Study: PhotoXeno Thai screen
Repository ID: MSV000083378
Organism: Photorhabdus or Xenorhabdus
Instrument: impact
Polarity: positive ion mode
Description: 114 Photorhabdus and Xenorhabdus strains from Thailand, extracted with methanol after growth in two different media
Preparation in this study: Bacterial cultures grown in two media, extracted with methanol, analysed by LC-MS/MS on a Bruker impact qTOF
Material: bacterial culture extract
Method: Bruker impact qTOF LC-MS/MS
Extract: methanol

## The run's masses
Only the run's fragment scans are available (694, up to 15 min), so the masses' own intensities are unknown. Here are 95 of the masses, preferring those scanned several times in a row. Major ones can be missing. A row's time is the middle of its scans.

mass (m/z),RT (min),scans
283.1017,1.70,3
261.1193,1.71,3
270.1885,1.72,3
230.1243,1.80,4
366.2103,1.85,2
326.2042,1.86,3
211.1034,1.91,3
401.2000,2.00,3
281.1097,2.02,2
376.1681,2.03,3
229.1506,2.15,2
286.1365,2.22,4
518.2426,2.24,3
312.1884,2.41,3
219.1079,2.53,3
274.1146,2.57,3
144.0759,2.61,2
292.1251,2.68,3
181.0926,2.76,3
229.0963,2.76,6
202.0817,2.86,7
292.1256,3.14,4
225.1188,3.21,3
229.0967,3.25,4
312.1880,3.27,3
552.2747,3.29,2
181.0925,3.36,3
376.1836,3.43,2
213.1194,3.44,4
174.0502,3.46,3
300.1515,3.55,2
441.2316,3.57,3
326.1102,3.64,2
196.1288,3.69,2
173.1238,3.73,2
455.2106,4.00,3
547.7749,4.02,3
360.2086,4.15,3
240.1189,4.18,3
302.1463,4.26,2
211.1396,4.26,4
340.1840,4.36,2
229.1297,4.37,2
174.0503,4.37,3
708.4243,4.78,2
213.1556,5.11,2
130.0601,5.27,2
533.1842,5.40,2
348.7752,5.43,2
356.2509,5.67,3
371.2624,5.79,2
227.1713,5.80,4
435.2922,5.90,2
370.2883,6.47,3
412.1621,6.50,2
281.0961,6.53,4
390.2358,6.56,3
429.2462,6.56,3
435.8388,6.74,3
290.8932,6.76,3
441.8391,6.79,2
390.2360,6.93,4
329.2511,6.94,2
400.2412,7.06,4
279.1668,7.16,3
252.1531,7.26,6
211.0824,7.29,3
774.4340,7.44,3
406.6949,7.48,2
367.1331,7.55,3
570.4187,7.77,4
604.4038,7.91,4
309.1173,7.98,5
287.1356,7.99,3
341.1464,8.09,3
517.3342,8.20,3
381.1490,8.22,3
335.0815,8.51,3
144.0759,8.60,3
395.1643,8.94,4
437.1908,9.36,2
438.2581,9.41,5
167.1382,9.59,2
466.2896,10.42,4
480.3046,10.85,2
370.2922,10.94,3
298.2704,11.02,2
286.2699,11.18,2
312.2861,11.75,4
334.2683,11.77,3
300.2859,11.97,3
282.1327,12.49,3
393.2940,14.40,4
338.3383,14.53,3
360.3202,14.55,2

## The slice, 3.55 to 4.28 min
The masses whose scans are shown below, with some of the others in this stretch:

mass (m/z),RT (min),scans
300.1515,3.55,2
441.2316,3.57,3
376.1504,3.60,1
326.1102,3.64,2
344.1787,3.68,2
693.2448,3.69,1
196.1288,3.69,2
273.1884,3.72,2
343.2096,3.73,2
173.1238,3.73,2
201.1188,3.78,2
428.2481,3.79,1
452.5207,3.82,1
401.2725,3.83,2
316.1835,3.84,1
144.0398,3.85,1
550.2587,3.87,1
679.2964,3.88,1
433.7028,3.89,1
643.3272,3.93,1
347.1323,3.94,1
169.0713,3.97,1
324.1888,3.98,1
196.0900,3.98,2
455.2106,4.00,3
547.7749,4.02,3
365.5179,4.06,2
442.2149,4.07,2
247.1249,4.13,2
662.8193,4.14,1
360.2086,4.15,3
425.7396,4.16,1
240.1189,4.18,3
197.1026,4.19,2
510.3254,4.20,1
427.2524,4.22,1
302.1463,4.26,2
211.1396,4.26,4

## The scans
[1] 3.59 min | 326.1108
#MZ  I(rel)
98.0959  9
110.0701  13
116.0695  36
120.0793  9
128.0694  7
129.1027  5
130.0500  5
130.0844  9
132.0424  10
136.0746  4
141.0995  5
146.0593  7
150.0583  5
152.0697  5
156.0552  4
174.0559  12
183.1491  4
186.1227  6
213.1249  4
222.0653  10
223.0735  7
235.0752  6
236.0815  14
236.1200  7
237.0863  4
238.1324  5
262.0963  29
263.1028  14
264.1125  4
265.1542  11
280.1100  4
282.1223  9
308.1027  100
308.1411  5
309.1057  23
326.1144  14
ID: Reads as metal adduct ion.

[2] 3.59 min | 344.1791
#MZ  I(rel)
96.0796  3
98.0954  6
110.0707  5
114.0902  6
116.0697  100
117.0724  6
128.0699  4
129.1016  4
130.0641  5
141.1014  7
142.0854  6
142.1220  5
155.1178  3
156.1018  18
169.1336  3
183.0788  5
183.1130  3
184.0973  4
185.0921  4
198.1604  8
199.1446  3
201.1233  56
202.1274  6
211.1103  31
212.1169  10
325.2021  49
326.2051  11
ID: Likely formula C15H25N3O6 ([M+H]+, ion C15H26N3O6+).
Structure candidates for C15H25N3O6 [M+H]+, most likely first: Asp-Ile-Pro, CCC(C)C(NC(=O)C(N)CC(=O)O)C(=O)N1CCCC1C(=O)O 0.28; Asp-Leu-Pro, CC(C)CC(NC(=O)C(N)CC(=O)O)C(=O)N1CCCC1C(=O)O 0.05; something else 0.67

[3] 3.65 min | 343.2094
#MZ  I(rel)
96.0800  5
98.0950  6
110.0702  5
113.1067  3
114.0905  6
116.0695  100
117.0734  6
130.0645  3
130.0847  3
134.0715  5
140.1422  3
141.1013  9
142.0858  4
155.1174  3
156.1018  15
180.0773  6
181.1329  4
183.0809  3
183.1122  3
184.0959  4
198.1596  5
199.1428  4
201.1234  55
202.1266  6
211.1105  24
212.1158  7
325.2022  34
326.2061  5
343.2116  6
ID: Ranked ion formulas (unconfirmed): C19H27N4O2+, score 0.25. Small ions: 116.0695 C5H10NO2+, 98.0950 C6H12N+.

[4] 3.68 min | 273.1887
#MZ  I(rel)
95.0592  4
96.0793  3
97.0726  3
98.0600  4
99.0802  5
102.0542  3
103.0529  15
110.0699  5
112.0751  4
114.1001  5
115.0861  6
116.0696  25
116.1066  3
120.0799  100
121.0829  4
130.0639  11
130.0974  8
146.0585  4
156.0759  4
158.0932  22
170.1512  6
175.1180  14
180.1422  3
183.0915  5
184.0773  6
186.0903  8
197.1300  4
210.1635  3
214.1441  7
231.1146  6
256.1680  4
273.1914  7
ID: Small ions: 116.0696 C5H10NO2+, 115.0861 C5H11N2O+.

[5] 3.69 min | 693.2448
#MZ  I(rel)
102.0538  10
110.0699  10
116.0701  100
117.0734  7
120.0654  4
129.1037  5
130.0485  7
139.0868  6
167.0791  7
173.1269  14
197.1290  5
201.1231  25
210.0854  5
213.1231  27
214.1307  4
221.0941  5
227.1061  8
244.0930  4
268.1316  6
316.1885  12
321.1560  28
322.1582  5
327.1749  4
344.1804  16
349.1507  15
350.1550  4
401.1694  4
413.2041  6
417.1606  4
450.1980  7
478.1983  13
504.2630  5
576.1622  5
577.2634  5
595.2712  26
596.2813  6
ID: Neutral losses: H3PO4 to 595.2712. Small ions: 116.0701 C5H10NO2+, 102.0538 C4H8NO2+.

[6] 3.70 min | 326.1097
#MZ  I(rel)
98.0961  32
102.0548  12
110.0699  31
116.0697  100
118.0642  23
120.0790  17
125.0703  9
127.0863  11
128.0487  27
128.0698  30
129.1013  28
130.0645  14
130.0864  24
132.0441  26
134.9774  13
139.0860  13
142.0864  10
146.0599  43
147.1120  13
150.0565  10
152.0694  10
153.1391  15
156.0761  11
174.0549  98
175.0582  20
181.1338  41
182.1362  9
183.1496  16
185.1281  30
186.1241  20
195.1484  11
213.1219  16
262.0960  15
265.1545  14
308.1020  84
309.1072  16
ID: Reads as metal adduct ion.

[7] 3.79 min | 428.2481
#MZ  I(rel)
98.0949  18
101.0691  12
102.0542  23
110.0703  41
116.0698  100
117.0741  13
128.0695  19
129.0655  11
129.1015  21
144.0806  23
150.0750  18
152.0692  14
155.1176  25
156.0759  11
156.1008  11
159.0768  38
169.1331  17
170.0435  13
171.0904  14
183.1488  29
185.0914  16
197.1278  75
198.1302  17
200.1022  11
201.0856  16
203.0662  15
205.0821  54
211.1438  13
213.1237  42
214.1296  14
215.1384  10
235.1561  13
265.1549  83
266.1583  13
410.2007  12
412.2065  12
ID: Best ion formula, uncertain: C19H34N5O6+.

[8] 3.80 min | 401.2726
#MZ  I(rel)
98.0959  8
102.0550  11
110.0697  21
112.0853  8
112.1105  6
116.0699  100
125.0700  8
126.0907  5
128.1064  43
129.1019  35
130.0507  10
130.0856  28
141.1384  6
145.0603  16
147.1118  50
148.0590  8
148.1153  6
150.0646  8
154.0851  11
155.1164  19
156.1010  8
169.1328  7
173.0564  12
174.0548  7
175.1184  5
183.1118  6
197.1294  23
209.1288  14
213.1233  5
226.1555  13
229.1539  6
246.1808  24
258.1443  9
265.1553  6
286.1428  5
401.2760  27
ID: Likely formula C19H36N4O5 ([M+H]+, ion C19H37N4O5+). Likely class: Polypeptides. A better scan would help confirm this.

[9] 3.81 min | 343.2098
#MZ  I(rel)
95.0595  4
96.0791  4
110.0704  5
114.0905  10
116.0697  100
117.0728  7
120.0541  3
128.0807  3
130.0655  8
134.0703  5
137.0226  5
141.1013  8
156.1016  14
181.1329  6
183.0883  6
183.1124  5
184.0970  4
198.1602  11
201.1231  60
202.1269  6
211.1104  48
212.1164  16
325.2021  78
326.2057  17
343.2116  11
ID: Ranked ion formulas (unconfirmed): C19H27N4O2+, score 0.73. Top candidate: [M+H]+ of C19H26N4O2. Neutral losses: H2O to 325.2021. Small ions: 116.0697 C5H10NO2+.

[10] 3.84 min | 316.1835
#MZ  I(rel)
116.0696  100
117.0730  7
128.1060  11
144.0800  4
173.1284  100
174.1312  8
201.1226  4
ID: Likely formula C14H25N3O5 ([M+H]+, ion C14H26N3O5+).
Structure candidates for C14H25N3O5 [M+H]+, most likely first: Thr-Val-Pro, CC(C)C(NC(=O)C(N)C(C)O)C(=O)N1CCCC1C(=O)O 0.13; Ser-Ile-Pro, CCC(C)C(NC(=O)C(N)CO)C(=O)N1CCCC1C(=O)O 0.08; Ser-Leu-Pro, CC(C)CC(NC(=O)C(N)CO)C(=O)N1CCCC1C(=O)O 0.04; something else 0.75

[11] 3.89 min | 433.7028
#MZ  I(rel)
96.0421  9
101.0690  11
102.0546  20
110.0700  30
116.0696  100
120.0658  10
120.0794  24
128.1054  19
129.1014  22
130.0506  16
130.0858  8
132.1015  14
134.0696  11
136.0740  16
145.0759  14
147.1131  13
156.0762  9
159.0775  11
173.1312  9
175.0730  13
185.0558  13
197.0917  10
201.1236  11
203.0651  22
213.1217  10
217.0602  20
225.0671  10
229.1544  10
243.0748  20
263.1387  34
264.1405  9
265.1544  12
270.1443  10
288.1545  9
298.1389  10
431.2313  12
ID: Small ions: 116.0696 C5H10NO2+, 102.0546 C4H8NO2+, 101.0690 C4H9N2O+.

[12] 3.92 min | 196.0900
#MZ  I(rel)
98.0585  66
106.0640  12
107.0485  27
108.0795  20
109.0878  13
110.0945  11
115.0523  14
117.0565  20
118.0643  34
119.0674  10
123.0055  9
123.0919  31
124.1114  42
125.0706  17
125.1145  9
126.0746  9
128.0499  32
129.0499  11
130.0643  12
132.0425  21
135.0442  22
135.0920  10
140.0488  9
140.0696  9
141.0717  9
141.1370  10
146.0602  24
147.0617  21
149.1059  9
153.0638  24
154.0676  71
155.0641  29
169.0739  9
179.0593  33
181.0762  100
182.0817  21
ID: Small ions: 123.0919 C7H11N2+.

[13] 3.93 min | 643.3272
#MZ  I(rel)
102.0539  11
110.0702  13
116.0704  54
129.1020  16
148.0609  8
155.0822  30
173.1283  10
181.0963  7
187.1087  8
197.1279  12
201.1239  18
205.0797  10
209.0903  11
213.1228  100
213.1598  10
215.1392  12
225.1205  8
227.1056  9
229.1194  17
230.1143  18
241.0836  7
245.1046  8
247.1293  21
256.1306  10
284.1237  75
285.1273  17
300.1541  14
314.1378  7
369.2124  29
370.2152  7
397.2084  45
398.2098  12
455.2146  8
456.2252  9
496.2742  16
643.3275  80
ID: Likely formula C28H46N6O11 ([M+H]+, ion C28H47N6O11+).

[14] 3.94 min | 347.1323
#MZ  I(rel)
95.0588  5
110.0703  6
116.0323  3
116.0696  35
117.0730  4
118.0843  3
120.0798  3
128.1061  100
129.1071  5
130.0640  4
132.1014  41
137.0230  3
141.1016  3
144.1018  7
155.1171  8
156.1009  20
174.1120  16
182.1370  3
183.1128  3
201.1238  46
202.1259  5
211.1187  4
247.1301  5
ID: Best ion formula, uncertain: C16H19N4O5+. A better scan would help confirm this.
Structure candidates for C16H18N4O5 [M+H]+, most likely first: CC1OC(c2cccc(O)c2O)=NC1C(=O)N(O)CCc1c[nH]cn1 0.19; OPV, CC1ON(CCc2cnc[nH]2)C(=O)C1NC(=O)c1cccc(O)c1O 0.14; something else 0.67

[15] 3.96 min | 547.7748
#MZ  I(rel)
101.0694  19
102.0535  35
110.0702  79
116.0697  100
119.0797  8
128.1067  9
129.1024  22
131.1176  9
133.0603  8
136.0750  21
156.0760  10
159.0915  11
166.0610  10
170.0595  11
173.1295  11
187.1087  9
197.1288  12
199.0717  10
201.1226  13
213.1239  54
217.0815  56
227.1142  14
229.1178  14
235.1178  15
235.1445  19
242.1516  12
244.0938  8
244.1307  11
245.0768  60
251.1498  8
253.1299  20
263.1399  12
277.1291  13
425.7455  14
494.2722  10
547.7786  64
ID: Small ions: 116.0697 C5H10NO2+, 102.0535 C4H8NO2+, 101.0694 C4H9N2O+.

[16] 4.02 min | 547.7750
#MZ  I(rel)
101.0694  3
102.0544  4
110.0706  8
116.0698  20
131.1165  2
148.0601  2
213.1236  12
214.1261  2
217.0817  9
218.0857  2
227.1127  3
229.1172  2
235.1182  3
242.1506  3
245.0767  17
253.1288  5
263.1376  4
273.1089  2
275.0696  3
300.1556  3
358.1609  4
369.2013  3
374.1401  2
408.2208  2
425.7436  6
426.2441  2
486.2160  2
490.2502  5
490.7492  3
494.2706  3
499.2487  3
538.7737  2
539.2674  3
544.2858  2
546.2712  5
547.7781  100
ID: Small ions: 116.0698 C5H10NO2+, 102.0544 C4H8NO2+, 101.0694 C4H9N2O+.

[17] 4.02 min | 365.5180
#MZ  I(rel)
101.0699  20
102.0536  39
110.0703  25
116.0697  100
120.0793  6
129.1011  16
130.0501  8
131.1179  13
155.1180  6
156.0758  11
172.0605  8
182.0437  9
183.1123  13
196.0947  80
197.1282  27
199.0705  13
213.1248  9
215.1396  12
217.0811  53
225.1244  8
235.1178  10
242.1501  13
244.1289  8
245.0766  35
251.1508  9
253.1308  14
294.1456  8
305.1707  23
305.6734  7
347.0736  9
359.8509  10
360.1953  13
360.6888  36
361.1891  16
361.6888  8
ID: Small ions: 116.0697 C5H10NO2+, 102.0536 C4H8NO2+, 101.0699 C4H9N2O+.

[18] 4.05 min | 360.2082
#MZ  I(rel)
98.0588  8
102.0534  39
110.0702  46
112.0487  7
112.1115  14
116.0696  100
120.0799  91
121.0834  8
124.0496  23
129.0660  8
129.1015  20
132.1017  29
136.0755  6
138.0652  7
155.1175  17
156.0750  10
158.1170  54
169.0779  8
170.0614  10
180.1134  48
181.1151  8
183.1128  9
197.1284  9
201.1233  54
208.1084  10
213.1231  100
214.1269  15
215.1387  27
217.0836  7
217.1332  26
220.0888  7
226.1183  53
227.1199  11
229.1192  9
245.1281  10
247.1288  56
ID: Best ion formula, uncertain: C16H30N3O6+. This spectrum alone may not be enough to confirm it.
Structure candidates for C16H29N3O6 [M+H]+, most likely first: Asp-Ile-Ile, CCC(C)C(NC(=O)C(NC(=O)C(N)CC(=O)O)C(C)CC)C(=O)O 0.06; Asp-Leu-Ile, CCC(C)C(NC(=O)C(CC(C)C)NC(=O)C(N)CC(=O)O)C(=O)O 0.04; Asp-Leu-Leu, CC(C)CC(NC(=O)C(CC(C)C)NC(=O)C(N)CC(=O)O)C(=O)O 0.04; Asp-Ile-Leu, CCC(C)C(NC(=O)C(N)CC(=O)O)C(=O)NC(CC(C)C)C(=O)O 0.04; something else 0.82

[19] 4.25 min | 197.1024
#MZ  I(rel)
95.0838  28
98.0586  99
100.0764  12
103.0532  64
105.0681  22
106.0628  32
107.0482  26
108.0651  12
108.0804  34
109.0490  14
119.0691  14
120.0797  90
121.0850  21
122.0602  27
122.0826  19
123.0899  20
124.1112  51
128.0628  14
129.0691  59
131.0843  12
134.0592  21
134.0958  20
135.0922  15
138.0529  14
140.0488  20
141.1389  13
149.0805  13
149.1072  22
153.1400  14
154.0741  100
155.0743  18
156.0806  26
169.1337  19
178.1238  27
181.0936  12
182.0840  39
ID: Ranked ion formulas (unconfirmed): C8H13N4O2+, score 0.15. Small ions: 119.0691 C5H11O3+.

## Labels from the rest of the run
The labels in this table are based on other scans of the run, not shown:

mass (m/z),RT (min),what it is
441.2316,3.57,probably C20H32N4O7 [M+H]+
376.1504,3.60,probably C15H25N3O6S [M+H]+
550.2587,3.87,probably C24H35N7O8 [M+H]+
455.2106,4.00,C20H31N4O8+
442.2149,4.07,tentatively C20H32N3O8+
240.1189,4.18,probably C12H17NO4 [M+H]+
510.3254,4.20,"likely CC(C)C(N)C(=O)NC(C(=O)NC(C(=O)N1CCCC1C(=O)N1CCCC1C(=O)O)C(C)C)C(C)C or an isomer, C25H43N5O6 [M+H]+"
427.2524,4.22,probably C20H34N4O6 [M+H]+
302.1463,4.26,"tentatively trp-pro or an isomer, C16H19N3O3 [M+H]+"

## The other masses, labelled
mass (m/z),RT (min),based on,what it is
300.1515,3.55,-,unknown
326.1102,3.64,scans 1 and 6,probably a metal adduct ion
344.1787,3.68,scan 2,probably C15H25N3O6 [M+H]+
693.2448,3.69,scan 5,unknown
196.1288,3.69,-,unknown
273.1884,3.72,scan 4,unknown
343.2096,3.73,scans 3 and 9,unknown
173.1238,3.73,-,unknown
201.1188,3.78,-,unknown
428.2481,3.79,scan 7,tentatively C19H34N5O6+
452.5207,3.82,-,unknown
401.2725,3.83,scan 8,probably C19H36N4O5 [M+H]+
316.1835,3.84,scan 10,probably C14H25N3O5 [M+H]+
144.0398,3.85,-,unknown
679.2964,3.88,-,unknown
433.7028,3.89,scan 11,unknown
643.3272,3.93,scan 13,probably C28H46N6O11 [M+H]+
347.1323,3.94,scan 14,tentatively C16H19N4O5+
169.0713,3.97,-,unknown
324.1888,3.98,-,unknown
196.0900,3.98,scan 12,unknown
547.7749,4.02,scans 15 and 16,unknown
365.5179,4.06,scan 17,unknown
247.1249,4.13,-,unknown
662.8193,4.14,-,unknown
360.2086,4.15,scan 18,tentatively C16H30N3O6+
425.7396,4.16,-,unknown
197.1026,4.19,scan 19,unknown
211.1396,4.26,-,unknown